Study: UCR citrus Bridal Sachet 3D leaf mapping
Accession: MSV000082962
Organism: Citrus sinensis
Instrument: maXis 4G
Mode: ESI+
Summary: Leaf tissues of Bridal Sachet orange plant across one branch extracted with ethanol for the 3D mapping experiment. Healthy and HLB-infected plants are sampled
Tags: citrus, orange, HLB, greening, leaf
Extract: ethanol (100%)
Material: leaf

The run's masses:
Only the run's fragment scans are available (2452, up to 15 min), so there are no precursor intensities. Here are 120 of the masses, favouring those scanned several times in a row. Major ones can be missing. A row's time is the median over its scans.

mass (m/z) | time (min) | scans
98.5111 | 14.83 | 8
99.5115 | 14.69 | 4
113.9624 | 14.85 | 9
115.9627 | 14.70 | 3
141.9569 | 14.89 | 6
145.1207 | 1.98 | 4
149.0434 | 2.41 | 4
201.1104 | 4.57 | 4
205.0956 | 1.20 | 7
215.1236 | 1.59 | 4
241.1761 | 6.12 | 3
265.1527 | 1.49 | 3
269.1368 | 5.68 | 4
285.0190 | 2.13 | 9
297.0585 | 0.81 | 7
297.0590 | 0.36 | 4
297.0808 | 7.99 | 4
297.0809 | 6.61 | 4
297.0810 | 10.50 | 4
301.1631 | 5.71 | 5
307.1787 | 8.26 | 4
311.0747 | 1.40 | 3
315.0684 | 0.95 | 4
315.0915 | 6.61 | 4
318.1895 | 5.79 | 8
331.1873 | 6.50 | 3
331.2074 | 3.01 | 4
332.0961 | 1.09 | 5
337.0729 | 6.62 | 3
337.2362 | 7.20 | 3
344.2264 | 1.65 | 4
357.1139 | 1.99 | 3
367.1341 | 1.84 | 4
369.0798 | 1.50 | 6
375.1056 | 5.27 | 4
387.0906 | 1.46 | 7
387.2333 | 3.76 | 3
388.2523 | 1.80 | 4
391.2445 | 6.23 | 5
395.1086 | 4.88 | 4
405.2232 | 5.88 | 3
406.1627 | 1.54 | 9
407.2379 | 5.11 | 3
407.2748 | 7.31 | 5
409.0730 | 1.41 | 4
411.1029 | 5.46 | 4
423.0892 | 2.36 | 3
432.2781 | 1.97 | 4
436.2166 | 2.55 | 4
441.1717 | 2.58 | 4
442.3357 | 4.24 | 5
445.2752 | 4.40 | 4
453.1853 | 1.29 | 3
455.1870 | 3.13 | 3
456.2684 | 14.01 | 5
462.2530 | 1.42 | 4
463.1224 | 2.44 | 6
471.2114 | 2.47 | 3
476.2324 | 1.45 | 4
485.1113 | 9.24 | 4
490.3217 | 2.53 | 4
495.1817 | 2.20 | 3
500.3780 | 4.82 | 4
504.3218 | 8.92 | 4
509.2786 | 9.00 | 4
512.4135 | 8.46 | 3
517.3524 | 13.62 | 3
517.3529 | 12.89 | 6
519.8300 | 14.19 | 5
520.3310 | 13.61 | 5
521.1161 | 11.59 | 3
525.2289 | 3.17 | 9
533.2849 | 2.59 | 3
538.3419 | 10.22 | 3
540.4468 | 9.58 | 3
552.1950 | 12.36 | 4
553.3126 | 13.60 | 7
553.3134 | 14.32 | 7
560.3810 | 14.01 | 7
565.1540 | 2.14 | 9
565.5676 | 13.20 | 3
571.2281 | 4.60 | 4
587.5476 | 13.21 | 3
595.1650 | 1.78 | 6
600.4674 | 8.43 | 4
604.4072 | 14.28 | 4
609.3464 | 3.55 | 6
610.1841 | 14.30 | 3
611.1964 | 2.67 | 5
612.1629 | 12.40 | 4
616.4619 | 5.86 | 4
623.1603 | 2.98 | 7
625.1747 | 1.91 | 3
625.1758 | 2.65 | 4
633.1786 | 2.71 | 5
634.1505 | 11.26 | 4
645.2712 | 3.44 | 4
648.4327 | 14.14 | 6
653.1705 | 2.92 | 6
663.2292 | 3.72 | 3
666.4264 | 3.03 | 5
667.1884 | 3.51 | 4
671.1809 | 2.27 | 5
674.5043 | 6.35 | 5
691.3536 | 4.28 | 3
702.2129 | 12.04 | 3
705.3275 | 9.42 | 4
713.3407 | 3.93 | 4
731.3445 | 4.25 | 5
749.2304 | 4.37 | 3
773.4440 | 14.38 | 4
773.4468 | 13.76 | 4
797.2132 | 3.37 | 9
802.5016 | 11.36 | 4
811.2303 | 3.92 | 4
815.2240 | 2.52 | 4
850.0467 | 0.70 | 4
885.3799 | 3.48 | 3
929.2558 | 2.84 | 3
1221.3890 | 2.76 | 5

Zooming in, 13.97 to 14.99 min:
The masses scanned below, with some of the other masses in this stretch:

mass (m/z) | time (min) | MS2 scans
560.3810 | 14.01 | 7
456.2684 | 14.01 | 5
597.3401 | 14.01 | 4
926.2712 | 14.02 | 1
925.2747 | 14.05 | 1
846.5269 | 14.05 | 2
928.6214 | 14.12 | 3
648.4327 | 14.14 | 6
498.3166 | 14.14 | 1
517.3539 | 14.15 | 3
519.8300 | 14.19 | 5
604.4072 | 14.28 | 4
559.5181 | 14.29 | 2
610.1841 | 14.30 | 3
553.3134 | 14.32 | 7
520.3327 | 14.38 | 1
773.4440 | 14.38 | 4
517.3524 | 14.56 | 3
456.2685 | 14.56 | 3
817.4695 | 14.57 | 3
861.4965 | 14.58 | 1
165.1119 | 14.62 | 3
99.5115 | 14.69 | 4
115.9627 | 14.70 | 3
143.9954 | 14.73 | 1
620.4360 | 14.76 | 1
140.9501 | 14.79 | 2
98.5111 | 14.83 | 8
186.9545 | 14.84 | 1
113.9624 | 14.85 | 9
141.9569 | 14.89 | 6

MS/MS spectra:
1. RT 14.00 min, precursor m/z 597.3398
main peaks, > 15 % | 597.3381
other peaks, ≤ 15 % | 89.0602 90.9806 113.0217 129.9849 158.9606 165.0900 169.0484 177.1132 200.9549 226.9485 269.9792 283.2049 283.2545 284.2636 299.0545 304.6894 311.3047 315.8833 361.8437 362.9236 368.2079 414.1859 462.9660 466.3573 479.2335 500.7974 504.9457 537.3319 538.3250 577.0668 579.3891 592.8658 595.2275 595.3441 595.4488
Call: The ion is C30H54KO9+. Another ion of the same compound would help confirm this.

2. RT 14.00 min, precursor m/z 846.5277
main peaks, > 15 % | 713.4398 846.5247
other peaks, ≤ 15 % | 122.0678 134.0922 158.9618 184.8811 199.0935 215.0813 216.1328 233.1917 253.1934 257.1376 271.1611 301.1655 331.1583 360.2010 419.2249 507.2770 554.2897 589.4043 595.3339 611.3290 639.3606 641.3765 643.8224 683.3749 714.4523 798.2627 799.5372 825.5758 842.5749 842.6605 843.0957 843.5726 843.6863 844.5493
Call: The ion is C36H80NO20+. Another ion of the same compound would help confirm this.

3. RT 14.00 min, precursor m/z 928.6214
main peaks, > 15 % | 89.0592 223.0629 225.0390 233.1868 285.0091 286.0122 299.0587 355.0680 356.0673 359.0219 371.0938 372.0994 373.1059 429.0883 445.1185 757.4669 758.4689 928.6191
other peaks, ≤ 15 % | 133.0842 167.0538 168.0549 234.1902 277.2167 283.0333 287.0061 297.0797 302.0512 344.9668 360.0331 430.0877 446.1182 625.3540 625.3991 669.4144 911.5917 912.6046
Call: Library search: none. No formula scored well. Precursor loses NH3 to 911.5917. Low-mass fragments fit 89.0592 C4H9O2+.

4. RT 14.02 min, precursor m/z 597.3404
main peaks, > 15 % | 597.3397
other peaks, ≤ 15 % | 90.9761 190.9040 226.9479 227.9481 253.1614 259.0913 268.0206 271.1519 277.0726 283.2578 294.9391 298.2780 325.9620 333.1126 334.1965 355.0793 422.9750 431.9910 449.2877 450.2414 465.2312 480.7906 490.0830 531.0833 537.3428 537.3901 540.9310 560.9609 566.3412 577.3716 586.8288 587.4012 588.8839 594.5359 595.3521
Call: The ion is C30H54KO9+. Another ion of the same compound would help confirm this.

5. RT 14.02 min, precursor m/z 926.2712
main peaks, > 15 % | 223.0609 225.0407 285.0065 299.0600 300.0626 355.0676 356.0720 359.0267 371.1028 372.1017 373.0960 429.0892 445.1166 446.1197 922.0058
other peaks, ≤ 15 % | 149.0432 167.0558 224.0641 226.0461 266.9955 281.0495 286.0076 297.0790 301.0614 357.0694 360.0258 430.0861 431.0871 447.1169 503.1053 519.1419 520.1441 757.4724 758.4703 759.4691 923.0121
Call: Reads as siloxane background ion. Estimated probability 0.95.

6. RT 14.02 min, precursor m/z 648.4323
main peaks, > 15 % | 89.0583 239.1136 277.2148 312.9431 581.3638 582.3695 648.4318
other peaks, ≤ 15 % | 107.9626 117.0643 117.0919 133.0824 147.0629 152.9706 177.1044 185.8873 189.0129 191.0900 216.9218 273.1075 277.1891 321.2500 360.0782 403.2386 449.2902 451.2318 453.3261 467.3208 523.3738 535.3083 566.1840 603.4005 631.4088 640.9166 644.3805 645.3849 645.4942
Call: Best ion formula, uncertain: C33H62NO11+. This spectrum alone may not be enough to confirm it. Estimated probability 0.81.
Peak assignments: m/z 648.4318 C33H62NO11+ (precursor) | m/z 631.4088 C33H59O11+ (NH3 lost) | m/z 581.3638 C32H53O9+ | m/z 535.3083 C26H47O11+ | m/z 467.3208 C23H47O9+ | m/z 277.2148 C18H29O2+ | m/z 191.0900 C8H15O5+ | m/z 117.0919 C6H13O2+ | m/z 89.0583 C4H9O2+

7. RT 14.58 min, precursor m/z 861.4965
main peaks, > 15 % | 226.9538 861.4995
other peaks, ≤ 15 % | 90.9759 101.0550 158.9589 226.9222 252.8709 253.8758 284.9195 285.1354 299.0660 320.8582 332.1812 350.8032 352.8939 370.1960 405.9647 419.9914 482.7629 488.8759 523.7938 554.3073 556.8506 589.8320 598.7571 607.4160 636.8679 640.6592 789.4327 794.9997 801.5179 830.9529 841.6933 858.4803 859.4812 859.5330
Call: Best ion formula, uncertain: C42H78KO15+. Another ion of the same compound would help confirm this.

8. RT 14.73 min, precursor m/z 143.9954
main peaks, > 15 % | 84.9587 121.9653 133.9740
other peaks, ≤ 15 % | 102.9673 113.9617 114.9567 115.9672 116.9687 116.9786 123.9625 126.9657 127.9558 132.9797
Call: Reads as inorganic or metal-containing ion. Estimated probability 0.80.

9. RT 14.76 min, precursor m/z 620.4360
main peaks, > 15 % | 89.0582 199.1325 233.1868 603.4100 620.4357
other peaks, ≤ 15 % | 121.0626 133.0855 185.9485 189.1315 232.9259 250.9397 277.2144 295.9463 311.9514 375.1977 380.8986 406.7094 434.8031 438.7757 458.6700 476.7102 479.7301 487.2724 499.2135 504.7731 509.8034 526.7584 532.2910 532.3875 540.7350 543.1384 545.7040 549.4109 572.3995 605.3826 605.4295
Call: Best ion formula, uncertain: C32H62NO10+. Much of the strong signal is not assigned to this ion.

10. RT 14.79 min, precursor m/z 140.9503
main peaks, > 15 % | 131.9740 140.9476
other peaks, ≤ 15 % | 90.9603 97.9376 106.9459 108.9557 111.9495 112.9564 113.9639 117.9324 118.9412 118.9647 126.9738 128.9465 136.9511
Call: Reads as inorganic or metal-containing ion. A better scan would help confirm this. Estimated probability 0.77.

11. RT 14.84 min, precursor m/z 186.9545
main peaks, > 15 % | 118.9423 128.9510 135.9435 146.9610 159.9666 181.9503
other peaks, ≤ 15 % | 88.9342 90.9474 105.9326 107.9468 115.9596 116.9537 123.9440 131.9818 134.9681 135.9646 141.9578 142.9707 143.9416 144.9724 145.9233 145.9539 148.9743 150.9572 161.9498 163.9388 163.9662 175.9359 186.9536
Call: Reads as inorganic or metal-containing ion. A better scan would help confirm this. Estimated probability 0.77.

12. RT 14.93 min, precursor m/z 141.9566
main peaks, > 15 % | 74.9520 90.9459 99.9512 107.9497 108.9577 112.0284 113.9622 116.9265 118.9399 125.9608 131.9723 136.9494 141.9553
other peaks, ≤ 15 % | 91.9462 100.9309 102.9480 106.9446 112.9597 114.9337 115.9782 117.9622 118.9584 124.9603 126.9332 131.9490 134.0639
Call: Reads as inorganic or metal-containing ion. Estimated probability 0.80.

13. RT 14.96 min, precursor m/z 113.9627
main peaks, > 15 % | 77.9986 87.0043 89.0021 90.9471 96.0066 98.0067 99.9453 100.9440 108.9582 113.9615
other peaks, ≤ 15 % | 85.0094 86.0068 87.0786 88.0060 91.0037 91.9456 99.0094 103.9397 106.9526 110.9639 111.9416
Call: Likely iron adduct ion: FeC2H4NO+. A better scan would help confirm this. Estimated probability 0.92.

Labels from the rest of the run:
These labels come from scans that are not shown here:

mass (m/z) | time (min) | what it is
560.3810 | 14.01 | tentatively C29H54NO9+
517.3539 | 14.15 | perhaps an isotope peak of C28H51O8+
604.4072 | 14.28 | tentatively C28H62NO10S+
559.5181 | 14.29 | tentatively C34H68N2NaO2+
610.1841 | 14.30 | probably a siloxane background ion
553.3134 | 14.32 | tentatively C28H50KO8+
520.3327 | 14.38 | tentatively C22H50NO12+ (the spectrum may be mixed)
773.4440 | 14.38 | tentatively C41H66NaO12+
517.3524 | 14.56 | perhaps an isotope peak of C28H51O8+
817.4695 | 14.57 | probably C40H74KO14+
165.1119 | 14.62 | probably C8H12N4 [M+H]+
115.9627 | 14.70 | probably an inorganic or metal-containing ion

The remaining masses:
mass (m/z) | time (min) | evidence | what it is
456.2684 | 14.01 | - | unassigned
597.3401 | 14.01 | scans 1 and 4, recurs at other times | probably C30H54KO9+ (perhaps background, or a peak's tail)
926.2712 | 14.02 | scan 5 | probably a siloxane background ion
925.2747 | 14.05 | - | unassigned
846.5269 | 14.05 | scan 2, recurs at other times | probably C36H80NO20+ (perhaps background, or a peak's tail)
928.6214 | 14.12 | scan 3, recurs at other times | unassigned (perhaps background, or a peak's tail)
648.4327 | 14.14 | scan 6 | tentatively C33H62NO11+
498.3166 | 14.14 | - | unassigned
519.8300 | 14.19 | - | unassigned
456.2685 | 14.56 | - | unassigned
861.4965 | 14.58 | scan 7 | tentatively C42H78KO15+
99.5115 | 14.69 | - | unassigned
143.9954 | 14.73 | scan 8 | probably an inorganic or metal-containing ion
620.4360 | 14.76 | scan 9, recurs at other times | tentatively C32H62NO10+ (the spectrum may be mixed) (perhaps background, or a peak's tail)
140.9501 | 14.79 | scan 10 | probably an inorganic or metal-containing ion
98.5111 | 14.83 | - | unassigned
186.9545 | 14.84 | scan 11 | probably an inorganic or metal-containing ion
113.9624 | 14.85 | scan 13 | probably an iron adduct ion
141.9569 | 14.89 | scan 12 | probably an inorganic or metal-containing ion